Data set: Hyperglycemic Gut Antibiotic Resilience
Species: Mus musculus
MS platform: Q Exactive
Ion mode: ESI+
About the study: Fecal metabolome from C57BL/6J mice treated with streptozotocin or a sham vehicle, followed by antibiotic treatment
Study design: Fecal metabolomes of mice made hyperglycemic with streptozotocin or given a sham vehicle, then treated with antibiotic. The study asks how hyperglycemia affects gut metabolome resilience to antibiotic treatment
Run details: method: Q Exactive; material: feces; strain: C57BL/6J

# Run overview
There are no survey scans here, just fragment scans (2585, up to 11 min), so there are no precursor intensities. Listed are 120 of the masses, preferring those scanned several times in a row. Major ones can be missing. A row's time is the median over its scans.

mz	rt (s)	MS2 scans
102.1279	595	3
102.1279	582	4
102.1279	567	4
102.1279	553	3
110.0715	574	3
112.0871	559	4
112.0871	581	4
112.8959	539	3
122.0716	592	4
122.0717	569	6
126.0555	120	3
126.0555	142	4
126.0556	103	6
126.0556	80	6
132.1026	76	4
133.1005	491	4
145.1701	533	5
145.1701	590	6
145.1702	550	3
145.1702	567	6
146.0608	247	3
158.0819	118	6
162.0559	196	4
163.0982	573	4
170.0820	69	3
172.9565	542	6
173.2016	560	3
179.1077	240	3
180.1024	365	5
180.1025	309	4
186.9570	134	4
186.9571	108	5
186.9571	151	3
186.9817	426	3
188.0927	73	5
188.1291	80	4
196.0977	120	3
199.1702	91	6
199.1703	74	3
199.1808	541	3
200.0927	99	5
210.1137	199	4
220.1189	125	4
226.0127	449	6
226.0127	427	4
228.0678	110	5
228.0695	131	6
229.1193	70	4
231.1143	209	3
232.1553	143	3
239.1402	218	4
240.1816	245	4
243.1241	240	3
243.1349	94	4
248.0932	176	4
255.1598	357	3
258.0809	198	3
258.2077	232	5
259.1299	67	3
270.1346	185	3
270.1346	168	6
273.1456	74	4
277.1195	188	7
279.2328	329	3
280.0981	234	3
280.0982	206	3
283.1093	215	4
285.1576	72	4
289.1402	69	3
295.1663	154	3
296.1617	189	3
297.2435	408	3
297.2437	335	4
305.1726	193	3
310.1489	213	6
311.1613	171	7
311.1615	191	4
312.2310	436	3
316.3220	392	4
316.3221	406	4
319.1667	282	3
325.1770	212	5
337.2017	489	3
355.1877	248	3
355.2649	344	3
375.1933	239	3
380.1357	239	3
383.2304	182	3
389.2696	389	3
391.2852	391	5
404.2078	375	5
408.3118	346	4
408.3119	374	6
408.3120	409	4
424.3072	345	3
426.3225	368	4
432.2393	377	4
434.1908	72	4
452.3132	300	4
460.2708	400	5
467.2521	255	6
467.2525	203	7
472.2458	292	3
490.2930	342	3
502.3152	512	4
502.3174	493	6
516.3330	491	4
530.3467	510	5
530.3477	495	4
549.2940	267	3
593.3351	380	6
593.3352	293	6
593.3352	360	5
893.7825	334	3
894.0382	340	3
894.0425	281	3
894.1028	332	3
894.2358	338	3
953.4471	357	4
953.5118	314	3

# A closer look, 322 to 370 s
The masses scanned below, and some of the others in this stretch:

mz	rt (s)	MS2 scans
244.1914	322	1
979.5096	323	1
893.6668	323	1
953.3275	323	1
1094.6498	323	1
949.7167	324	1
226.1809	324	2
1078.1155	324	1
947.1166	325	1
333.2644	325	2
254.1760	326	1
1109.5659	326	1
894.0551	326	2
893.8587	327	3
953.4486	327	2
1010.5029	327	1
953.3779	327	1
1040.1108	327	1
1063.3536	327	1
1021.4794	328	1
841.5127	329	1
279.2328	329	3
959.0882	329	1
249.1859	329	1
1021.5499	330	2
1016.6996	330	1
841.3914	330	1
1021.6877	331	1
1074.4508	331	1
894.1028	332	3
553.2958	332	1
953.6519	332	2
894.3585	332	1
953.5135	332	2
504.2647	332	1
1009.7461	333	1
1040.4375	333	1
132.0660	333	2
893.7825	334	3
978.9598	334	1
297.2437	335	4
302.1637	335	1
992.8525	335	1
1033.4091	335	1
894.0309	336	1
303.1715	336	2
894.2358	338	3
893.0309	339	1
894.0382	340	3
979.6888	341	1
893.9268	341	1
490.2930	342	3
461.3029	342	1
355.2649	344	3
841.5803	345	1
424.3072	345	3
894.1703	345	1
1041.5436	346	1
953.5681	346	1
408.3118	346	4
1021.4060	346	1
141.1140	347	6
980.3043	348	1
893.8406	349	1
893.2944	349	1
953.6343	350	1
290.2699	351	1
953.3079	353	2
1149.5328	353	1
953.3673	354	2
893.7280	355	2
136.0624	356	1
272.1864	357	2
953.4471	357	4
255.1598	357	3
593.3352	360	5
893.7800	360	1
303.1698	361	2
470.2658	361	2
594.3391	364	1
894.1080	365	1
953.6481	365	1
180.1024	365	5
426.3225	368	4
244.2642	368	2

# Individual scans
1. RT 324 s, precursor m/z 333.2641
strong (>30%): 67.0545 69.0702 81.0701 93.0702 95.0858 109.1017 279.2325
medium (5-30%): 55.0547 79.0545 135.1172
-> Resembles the [M+H]+ spectrum of 13,14-dihydro Prostaglandin F1-alpha (CCCCCC(O)CCC1C(O)CC(O)C1CCCCCCC(=O)O, m/z 359.2792); the precursor differs by -C2H2. Likely C18H36O5, observed as [M+H]+. Suggests C2H2 fewer. The link is tentative.
Peak assignments: 279.2325: C18H31O2+; 135.1172: C10H15+; 109.1017: C8H13+; 95.0858: C7H11+; 93.0702: C7H9+; 81.0701: C6H9+; 79.0545: C6H7+; 69.0702: C5H9+; 67.0545: C5H7+; 55.0547: C4H7+

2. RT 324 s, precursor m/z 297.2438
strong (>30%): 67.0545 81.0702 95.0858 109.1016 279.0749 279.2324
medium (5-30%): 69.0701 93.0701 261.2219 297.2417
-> The ion is C18H33O3+. (p = 1.00).
Peak assignments: 297.2417: C18H33O3+ (precursor); 279.2324: C18H31O2+; 261.2219: C18H29O+; 109.1016: C8H13+; 95.0858: C7H11+; 93.0701: C7H9+; 81.0702: C6H9+; 69.0701: C5H9+; 67.0545: C5H7+

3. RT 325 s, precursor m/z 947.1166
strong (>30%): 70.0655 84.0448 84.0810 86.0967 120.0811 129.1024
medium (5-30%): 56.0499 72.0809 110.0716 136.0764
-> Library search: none. No formula scored well. By mass alone: 120.0811 C8H10N+, 86.0967 C5H12N+, 84.0810 C5H10N+, 84.0448 C4H6NO+, 72.0809 C4H10N+, 70.0655 C4H8N+, 56.0499 C3H6N+. Commonly read as 120.0811 (phenylalanine immonium), 86.0967 (leucine or isoleucine immonium), 84.0810 (lysine or pipecolate immonium), though other structures fit.

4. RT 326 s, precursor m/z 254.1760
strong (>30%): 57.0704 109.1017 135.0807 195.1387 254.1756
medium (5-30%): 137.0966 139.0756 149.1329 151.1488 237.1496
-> The ion is C14H24NO3+. (p = 0.96).
Peak assignments: 254.1756: C14H24NO3+ (precursor); 237.1496: C14H21O3+; 195.1387: C12H19O2+; 151.1488: C11H19+; 149.1329: C11H17+; 139.0756: C8H11O2+; 137.0966: C9H13O+; 135.0807: C9H11O+; 109.1017: C8H13+; 57.0704: C4H9+

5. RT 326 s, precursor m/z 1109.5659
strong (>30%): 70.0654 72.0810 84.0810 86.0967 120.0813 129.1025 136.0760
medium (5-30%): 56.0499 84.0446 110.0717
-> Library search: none. No formula scored well. By mass alone: 120.0813 C8H10N+, 86.0967 C5H12N+, 84.0810 C5H10N+, 84.0446 C4H6NO+, 72.0810 C4H10N+, 70.0654 C4H8N+, 56.0499 C3H6N+. Commonly read as 120.0813 (phenylalanine immonium), 86.0967 (leucine or isoleucine immonium), 84.0810 (lysine or pipecolate immonium), though other structures fit.

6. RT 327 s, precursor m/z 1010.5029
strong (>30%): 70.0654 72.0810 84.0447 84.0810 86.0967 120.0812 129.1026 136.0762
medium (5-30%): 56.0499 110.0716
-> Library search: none. No formula scored well. By mass alone: 120.0812 C8H10N+, 86.0967 C5H12N+, 84.0810 C5H10N+, 84.0447 C4H6NO+, 72.0810 C4H10N+, 70.0654 C4H8N+, 56.0499 C3H6N+. Commonly read as 120.0812 (phenylalanine immonium), 86.0967 (leucine or isoleucine immonium), 84.0810 (lysine or pipecolate immonium), though other structures fit.

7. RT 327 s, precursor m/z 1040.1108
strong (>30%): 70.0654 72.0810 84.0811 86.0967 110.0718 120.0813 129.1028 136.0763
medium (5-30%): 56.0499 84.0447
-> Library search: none. No formula scored well. By mass alone: 120.0813 C8H10N+, 86.0967 C5H12N+, 84.0811 C5H10N+, 84.0447 C4H6NO+, 72.0810 C4H10N+, 70.0654 C4H8N+, 56.0499 C3H6N+. Commonly read as 120.0813 (phenylalanine immonium), 86.0967 (leucine or isoleucine immonium), 84.0811 (lysine or pipecolate immonium), though other structures fit.

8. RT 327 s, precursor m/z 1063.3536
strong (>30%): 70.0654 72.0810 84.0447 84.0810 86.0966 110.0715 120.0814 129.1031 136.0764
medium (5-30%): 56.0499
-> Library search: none. No formula scored well. By mass alone: 129.1031 C6H13N2O+, 120.0814 C8H10N+, 86.0966 C5H12N+, 84.0810 C5H10N+, 84.0447 C4H6NO+, 72.0810 C4H10N+, 70.0654 C4H8N+, 56.0499 C3H6N+. Commonly read as 120.0814 (phenylalanine immonium), 86.0966 (leucine or isoleucine immonium), 84.0810 (lysine or pipecolate immonium), though other structures fit.

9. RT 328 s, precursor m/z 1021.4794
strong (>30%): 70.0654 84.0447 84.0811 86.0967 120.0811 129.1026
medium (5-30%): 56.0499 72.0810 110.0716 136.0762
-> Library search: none. No formula scored well. By mass alone: 120.0811 C8H10N+, 86.0967 C5H12N+, 84.0811 C5H10N+, 84.0447 C4H6NO+, 72.0810 C4H10N+, 70.0654 C4H8N+, 56.0499 C3H6N+. Commonly read as 120.0811 (phenylalanine immonium), 86.0967 (leucine or isoleucine immonium), 84.0811 (lysine or pipecolate immonium), though other structures fit.

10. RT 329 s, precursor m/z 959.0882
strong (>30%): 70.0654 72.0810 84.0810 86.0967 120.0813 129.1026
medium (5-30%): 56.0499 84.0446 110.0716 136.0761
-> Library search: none. No formula scored well. By mass alone: 120.0813 C8H10N+, 86.0967 C5H12N+, 84.0810 C5H10N+, 84.0446 C4H6NO+, 72.0810 C4H10N+, 70.0654 C4H8N+, 56.0499 C3H6N+. Commonly read as 120.0813 (phenylalanine immonium), 86.0967 (leucine or isoleucine immonium), 84.0810 (lysine or pipecolate immonium), though other structures fit.

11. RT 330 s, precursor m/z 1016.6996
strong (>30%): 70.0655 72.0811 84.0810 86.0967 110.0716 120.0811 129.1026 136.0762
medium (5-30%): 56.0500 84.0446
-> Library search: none. No formula scored well. By mass alone: 120.0811 C8H10N+, 86.0967 C5H12N+, 84.0810 C5H10N+, 84.0446 C4H6NO+, 72.0811 C4H10N+, 70.0655 C4H8N+, 56.0500 C3H6N+. Commonly read as 120.0811 (phenylalanine immonium), 86.0967 (leucine or isoleucine immonium), 84.0810 (lysine or pipecolate immonium), though other structures fit.

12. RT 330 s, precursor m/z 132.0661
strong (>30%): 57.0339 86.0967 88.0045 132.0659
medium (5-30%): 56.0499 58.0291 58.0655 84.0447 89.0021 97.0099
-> The ion is C5H10NO3+.

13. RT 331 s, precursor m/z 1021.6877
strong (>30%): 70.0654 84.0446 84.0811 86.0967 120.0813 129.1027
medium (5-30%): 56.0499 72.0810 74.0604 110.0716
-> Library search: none. No formula scored well. By mass alone: 120.0813 C8H10N+, 86.0967 C5H12N+, 84.0811 C5H10N+, 84.0446 C4H6NO+, 74.0604 C3H8NO+, 72.0810 C4H10N+, 70.0654 C4H8N+, 56.0499 C3H6N+. Commonly read as 120.0813 (phenylalanine immonium), 86.0967 (leucine or isoleucine immonium), 84.0811 (lysine or pipecolate immonium), though other structures fit.

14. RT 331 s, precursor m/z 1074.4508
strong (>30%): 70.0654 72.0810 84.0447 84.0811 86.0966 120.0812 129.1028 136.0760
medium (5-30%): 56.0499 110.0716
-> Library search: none. No formula scored well. By mass alone: 120.0812 C8H10N+, 86.0966 C5H12N+, 84.0811 C5H10N+, 84.0447 C4H6NO+, 72.0810 C4H10N+, 70.0654 C4H8N+, 56.0499 C3H6N+. Commonly read as 120.0812 (phenylalanine immonium), 86.0966 (leucine or isoleucine immonium), 84.0811 (lysine or pipecolate immonium), though other structures fit.

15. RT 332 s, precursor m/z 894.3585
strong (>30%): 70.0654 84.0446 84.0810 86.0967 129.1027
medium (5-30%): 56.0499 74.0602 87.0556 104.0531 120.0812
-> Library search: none. No formula scored well. By mass alone: 120.0812 C8H10N+, 87.0556 C3H7N2O+, 86.0967 C5H12N+, 84.0810 C5H10N+, 84.0446 C4H6NO+, 74.0602 C3H8NO+, 70.0654 C4H8N+, 56.0499 C3H6N+. Commonly read as 120.0812 (phenylalanine immonium), 86.0967 (leucine or isoleucine immonium), 84.0810 (lysine or pipecolate immonium), though other structures fit.

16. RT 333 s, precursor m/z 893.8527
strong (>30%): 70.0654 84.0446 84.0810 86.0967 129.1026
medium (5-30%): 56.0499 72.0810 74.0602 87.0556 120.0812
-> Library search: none. No formula scored well. By mass alone: 120.0812 C8H10N+, 87.0556 C3H7N2O+, 86.0967 C5H12N+, 84.0810 C5H10N+, 84.0446 C4H6NO+, 74.0602 C3H8NO+, 72.0810 C4H10N+, 70.0654 C4H8N+, 56.0499 C3H6N+. Commonly read as 120.0812 (phenylalanine immonium), 86.0967 (leucine or isoleucine immonium), 84.0810 (lysine or pipecolate immonium), though other structures fit.

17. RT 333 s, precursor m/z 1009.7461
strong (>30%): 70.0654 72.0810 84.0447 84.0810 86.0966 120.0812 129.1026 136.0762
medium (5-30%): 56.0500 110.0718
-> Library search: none. No formula scored well. By mass alone: 120.0812 C8H10N+, 86.0966 C5H12N+, 84.0810 C5H10N+, 84.0447 C4H6NO+, 72.0810 C4H10N+, 70.0654 C4H8N+, 56.0500 C3H6N+. Commonly read as 120.0812 (phenylalanine immonium), 86.0966 (leucine or isoleucine immonium), 84.0810 (lysine or pipecolate immonium), though other structures fit.

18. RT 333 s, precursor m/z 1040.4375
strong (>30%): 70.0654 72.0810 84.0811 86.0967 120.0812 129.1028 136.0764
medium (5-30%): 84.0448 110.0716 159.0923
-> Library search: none. No formula scored well. By mass alone: 136.0764 C8H10NO+, 120.0812 C8H10N+, 86.0967 C5H12N+, 84.0811 C5H10N+, 84.0448 C4H6NO+, 72.0810 C4H10N+, 70.0654 C4H8N+. Commonly read as 136.0764 (tyrosine immonium), 120.0812 (phenylalanine immonium), 86.0967 (leucine or isoleucine immonium), though other structures fit.

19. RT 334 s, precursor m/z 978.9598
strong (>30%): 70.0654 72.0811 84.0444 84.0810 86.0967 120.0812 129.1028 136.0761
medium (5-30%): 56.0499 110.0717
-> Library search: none. No formula scored well. By mass alone: 120.0812 C8H10N+, 86.0967 C5H12N+, 84.0810 C5H10N+, 84.0444 C4H6NO+, 72.0811 C4H10N+, 70.0654 C4H8N+, 56.0499 C3H6N+. Commonly read as 120.0812 (phenylalanine immonium), 86.0967 (leucine or isoleucine immonium), 84.0810 (lysine or pipecolate immonium), though other structures fit.

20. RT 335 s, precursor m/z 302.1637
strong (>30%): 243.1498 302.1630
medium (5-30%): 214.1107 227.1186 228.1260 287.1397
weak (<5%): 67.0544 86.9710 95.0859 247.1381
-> Reads as calcium adduct ion (CaC11H26N4O3+). (p = 0.51)

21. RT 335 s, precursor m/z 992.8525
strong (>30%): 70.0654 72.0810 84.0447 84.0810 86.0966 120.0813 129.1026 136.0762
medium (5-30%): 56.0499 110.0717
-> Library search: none. No formula scored well. By mass alone: 120.0813 C8H10N+, 86.0966 C5H12N+, 84.0810 C5H10N+, 84.0447 C4H6NO+, 72.0810 C4H10N+, 70.0654 C4H8N+, 56.0499 C3H6N+. Commonly read as 120.0813 (phenylalanine immonium), 86.0966 (leucine or isoleucine immonium), 84.0810 (lysine or pipecolate immonium), though other structures fit.

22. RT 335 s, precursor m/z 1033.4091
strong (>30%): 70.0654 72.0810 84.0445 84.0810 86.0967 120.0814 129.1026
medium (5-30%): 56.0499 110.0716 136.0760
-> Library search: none. No formula scored well. By mass alone: 120.0814 C8H10N+, 86.0967 C5H12N+, 84.0810 C5H10N+, 84.0445 C4H6NO+, 72.0810 C4H10N+, 70.0654 C4H8N+, 56.0499 C3H6N+. Commonly read as 120.0814 (phenylalanine immonium), 86.0967 (leucine or isoleucine immonium), 84.0810 (lysine or pipecolate immonium), though other structures fit.

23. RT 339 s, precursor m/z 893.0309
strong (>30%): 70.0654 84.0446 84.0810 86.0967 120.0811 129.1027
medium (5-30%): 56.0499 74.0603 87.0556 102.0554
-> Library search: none. No formula scored well. By mass alone: 120.0811 C8H10N+, 102.0554 C4H8NO2+, 87.0556 C3H7N2O+, 86.0967 C5H12N+, 84.0810 C5H10N+, 84.0446 C4H6NO+, 74.0603 C3H8NO+, 70.0654 C4H8N+, 56.0499 C3H6N+. Commonly read as 120.0811 (phenylalanine immonium), 86.0967 (leucine or isoleucine immonium), 84.0810 (lysine or pipecolate immonium), though other structures fit.

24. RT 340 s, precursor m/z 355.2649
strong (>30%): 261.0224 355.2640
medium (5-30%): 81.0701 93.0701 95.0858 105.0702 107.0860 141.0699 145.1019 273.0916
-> Best ion formula, uncertain: C24H35O2+. (p = 0.71).
Peak assignments: 355.2640: C24H35O2+ (precursor); 145.1019: C11H13+; 141.0699: C11H9+; 107.0860: C8H11+; 105.0702: C8H9+; 95.0858: C7H11+; 93.0701: C7H9+; 81.0701: C6H9+

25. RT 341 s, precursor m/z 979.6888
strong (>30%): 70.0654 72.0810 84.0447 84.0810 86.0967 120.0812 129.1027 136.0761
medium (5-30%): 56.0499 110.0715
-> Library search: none. No formula scored well. By mass alone: 120.0812 C8H10N+, 86.0967 C5H12N+, 84.0810 C5H10N+, 84.0447 C4H6NO+, 72.0810 C4H10N+, 70.0654 C4H8N+, 56.0499 C3H6N+. Commonly read as 120.0812 (phenylalanine immonium), 86.0967 (leucine or isoleucine immonium), 84.0810 (lysine or pipecolate immonium), though other structures fit.

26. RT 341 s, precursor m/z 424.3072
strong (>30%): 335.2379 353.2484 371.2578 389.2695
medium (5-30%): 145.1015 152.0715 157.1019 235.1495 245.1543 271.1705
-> The ion is C24H42NO5+. (p = 1.00). Likely class: Steroids and steroid derivatives.
Peak assignments: 389.2695: C24H37O4+; 371.2578: C24H35O3+; 353.2484: C24H33O2+; 335.2379: C24H31O+; 157.1019: C12H13+; 152.0715: C8H10NO2+; 145.1015: C11H13+

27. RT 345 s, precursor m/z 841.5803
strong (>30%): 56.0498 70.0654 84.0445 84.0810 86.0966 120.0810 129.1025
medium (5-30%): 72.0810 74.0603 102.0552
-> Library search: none. No formula scored well. By mass alone: 120.0810 C8H10N+, 102.0552 C4H8NO2+, 86.0966 C5H12N+, 84.0810 C5H10N+, 84.0445 C4H6NO+, 74.0603 C3H8NO+, 72.0810 C4H10N+, 70.0654 C4H8N+, 56.0498 C3H6N+. Commonly read as 120.0810 (phenylalanine immonium), 86.0966 (leucine or isoleucine immonium), 84.0810 (lysine or pipecolate immonium), though other structures fit.

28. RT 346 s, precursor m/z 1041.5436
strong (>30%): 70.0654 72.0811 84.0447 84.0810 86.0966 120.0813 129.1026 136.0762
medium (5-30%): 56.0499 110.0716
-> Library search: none. No formula scored well. By mass alone: 120.0813 C8H10N+, 86.0966 C5H12N+, 84.0810 C5H10N+, 84.0447 C4H6NO+, 72.0811 C4H10N+, 70.0654 C4H8N+, 56.0499 C3H6N+. Commonly read as 120.0813 (phenylalanine immonium), 86.0966 (leucine or isoleucine immonium), 84.0810 (lysine or pipecolate immonium), though other structures fit.

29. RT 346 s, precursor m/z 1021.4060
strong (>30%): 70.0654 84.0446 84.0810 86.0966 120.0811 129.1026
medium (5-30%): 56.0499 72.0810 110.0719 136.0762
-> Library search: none. No formula scored well. By mass alone: 120.0811 C8H10N+, 86.0966 C5H12N+, 84.0810 C5H10N+, 84.0446 C4H6NO+, 72.0810 C4H10N+, 70.0654 C4H8N+, 56.0499 C3H6N+. Commonly read as 120.0811 (phenylalanine immonium), 86.0966 (leucine or isoleucine immonium), 84.0810 (lysine or pipecolate immonium), though other structures fit.

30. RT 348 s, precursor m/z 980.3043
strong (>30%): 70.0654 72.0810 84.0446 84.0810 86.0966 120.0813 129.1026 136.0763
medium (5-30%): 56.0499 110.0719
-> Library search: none. No formula scored well. By mass alone: 120.0813 C8H10N+, 86.0966 C5H12N+, 84.0810 C5H10N+, 84.0446 C4H6NO+, 72.0810 C4H10N+, 70.0654 C4H8N+, 56.0499 C3H6N+. Commonly read as 120.0813 (phenylalanine immonium), 86.0966 (leucine or isoleucine immonium), 84.0810 (lysine or pipecolate immonium), though other structures fit.

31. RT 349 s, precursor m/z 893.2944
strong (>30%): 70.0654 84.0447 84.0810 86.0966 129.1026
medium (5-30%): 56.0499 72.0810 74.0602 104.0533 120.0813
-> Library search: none. No formula scored well. By mass alone: 120.0813 C8H10N+, 86.0966 C5H12N+, 84.0810 C5H10N+, 84.0447 C4H6NO+, 74.0602 C3H8NO+, 72.0810 C4H10N+, 70.0654 C4H8N+, 56.0499 C3H6N+. Commonly read as 120.0813 (phenylalanine immonium), 86.0966 (leucine or isoleucine immonium), 84.0810 (lysine or pipecolate immonium), though other structures fit.

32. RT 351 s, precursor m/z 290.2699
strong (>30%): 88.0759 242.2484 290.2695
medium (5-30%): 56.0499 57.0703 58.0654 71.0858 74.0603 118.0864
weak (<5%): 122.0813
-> C16H36NO3+; most likely C16H35NO3 as [M+H]+. No structure assigned. (p = 0.87).
Structure candidates for C16H35NO3 [M+H]+, most likely first: 0.49 N,N-bis(2-hydroxyethyl)dodecan-1-amine oxide, CCCCCCCCCCCC[N+]([O-])(CCO)CCO; 0.51 none of these
Peak assignments: 290.2695: C16H36NO3+ (precursor); 242.2484: C15H32NO+; 122.0813: C4H12NO3+; 118.0864: C5H12NO2+; 88.0759: C4H10NO+; 74.0603: C3H8NO+; 71.0858: C5H11+; 58.0654: C3H8N+; 57.0703: C4H9+; 56.0499: C3H6N+

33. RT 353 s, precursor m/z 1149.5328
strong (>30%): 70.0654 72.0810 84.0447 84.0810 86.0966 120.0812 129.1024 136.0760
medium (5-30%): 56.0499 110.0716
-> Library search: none. No formula scored well. By mass alone: 120.0812 C8H10N+, 86.0966 C5H12N+, 84.0810 C5H10N+, 84.0447 C4H6NO+, 72.0810 C4H10N+, 70.0654 C4H8N+, 56.0499 C3H6N+. Commonly read as 120.0812 (phenylalanine immonium), 86.0966 (leucine or isoleucine immonium), 84.0810 (lysine or pipecolate immonium), though other structures fit.

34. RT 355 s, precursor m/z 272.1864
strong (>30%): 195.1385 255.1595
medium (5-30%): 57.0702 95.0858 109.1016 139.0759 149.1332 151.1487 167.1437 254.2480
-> The ion is C14H26NO4+. (p = 1.00).
Peak assignments: 255.1595: C14H23O4+; 195.1385: C12H19O2+; 167.1437: C11H19O+; 151.1487: C11H19+; 149.1332: C11H17+; 139.0759: C8H11O2+; 109.1016: C8H13+; 95.0858: C7H11+; 57.0702: C4H9+

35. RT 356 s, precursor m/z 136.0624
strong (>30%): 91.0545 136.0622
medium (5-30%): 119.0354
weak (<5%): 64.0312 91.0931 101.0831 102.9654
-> Best ion formula, uncertain: C5H6N5+.

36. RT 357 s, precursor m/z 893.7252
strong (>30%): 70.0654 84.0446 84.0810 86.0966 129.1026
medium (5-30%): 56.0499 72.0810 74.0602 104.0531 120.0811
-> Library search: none. No formula scored well. By mass alone: 120.0811 C8H10N+, 86.0966 C5H12N+, 84.0810 C5H10N+, 84.0446 C4H6NO+, 74.0602 C3H8NO+, 72.0810 C4H10N+, 70.0654 C4H8N+, 56.0499 C3H6N+. Commonly read as 120.0811 (phenylalanine immonium), 86.0966 (leucine or isoleucine immonium), 84.0810 (lysine or pipecolate immonium), though other structures fit.

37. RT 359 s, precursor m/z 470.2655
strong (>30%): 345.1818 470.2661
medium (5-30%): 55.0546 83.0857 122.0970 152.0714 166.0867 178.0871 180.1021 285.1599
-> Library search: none. No formula scored well. By mass alone: 152.0714 C8H10NO2+, 122.0970 C8H12N+, 83.0857 C6H11+, 55.0546 C4H7+.

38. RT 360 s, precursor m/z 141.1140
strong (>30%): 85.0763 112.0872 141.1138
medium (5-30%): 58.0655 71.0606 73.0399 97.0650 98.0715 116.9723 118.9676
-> [M+H]+ of C6H12N4, probably Methenamine, C1N2CN3CN1CN(C2)C3. (p = 0.87). Likely class: Diazinanes.
Structure candidates for C6H12N4 [M+H]+, most likely first: 0.87 Methenamine, C1N2CN3CN1CN(C2)C3; 0.13 none of these
Peak assignments: 141.1138: C6H13N4+ (precursor); 112.0872: C5H10N3+; 98.0715: C4H8N3+; 85.0763: C4H9N2+; 71.0606: C3H7N2+; 58.0655: C3H8N+

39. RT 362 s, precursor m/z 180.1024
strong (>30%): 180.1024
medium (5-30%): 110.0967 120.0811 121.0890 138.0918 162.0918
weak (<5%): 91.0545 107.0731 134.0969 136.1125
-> The ion is C10H14NO2+. (p = 1.00). Likely class: Pyridines and derivatives.
Peak assignments: 180.1024: C10H14NO2+ (precursor); 162.0918: C10H12NO+; 138.0918: C8H12NO+; 136.1125: C9H14N+; 134.0969: C9H12N+; 121.0890: C8H11N+•; 120.0811: C8H10N+; 110.0967: C7H12N+; 107.0731: C7H9N+•; 91.0545: C7H7+

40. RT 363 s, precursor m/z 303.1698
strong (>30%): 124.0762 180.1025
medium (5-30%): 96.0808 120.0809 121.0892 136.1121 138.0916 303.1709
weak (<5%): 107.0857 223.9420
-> The ion is C17H23N2O3+. (p = 0.99).
Peak assignments: 303.1709: C17H23N2O3+ (precursor); 180.1025: C10H14NO2+; 138.0916: C8H12NO+; 136.1121: C9H14N+; 124.0762: C7H10NO+; 120.0809: C8H10N+; 96.0808: C6H10N+

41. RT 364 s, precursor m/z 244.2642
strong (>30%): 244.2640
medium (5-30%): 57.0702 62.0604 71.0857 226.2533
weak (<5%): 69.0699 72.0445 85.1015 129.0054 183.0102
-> C15H34NO+; most likely C15H33NO as [M+H]+. No structure assigned. (p = 0.95).
Structure candidates for C15H33NO [M+H]+, most likely first: 0.15 2-(tridecan-2-ylamino)ethanol, CCCCCCCCCCCC(C)NCCO; 0.85 none of these
Peak assignments: 244.2640: C15H34NO+ (precursor); 226.2533: C15H32N+; 85.1015: C6H13+; 71.0857: C5H11+; 69.0699: C5H9+; 62.0604: C2H8NO+; 57.0702: C4H9+

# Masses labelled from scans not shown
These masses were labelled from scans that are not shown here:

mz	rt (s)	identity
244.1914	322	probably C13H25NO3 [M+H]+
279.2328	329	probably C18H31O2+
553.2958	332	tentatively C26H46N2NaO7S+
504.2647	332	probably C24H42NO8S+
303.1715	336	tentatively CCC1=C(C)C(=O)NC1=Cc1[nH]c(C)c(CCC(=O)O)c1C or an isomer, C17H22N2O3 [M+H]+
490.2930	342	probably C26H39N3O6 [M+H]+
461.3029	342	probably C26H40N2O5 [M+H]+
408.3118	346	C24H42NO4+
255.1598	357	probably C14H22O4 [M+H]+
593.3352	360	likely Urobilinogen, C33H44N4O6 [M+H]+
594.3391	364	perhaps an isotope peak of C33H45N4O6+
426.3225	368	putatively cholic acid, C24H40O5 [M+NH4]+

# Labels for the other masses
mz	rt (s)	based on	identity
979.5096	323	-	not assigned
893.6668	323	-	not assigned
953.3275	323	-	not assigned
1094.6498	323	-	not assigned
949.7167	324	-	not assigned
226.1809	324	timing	probably [M+H-H2O]+ of the molecule that gives 244.1914 (C13H25NO3)
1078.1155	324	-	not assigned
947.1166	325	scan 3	not assigned
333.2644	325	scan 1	probably C18H36O5 [M+H]+
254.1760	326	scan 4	C14H24NO3+
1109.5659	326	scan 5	not assigned
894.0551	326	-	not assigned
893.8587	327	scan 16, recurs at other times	not assigned (perhaps background, or a peak's tail)
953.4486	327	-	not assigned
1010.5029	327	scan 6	not assigned
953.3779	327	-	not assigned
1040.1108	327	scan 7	not assigned
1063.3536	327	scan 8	not assigned
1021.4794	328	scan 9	not assigned
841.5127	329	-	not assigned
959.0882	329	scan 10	not assigned
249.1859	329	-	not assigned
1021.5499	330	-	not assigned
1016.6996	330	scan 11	not assigned
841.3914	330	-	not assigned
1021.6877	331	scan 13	not assigned
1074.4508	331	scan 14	not assigned
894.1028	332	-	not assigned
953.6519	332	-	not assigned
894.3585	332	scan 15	not assigned
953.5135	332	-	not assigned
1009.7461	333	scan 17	not assigned
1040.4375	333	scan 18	not assigned
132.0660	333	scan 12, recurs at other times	probably C5H10NO3+ (perhaps background, or a peak's tail)
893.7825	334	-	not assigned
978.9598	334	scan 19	not assigned
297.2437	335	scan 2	C18H33O3+
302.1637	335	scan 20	probably a calcium adduct ion
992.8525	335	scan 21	not assigned
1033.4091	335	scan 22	not assigned
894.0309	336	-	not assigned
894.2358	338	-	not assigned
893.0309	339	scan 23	not assigned
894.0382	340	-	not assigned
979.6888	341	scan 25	not assigned
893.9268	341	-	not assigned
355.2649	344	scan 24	tentatively C24H35O2+
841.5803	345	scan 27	not assigned
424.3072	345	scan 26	C24H42NO5+
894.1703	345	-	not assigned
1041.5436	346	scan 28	not assigned
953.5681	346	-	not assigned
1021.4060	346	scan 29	not assigned
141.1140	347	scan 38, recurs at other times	likely Methenamine, C6H12N4 [M+H]+, usually a lab contaminant (perhaps background, or a peak's tail)
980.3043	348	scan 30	not assigned
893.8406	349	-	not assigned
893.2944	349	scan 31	not assigned
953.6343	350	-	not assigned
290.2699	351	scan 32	probably C16H35NO3 [M+H]+
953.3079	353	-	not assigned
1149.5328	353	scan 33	not assigned
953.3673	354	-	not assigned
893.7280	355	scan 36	not assigned
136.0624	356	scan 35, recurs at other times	tentatively C5H6N5+ (perhaps background, or a peak's tail)
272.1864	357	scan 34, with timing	probably [M+NH4]+ of the molecule that gives 255.1598 (C14H22O4)
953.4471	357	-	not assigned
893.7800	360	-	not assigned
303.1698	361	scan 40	C17H23N2O3+
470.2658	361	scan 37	not assigned
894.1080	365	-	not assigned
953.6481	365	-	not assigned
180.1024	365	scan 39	C10H14NO2+
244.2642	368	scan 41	probably C15H33NO [M+H]+

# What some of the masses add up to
- At 322 s, 2 masses probably come from one molecule, C13H25NO3: 244.1914 [M+H]+ and 226.1809 [M+H-H2O]+.
- At 357 s, 2 masses probably come from one molecule, C14H22O4: 255.1598 [M+H]+ and 272.1864 [M+NH4]+.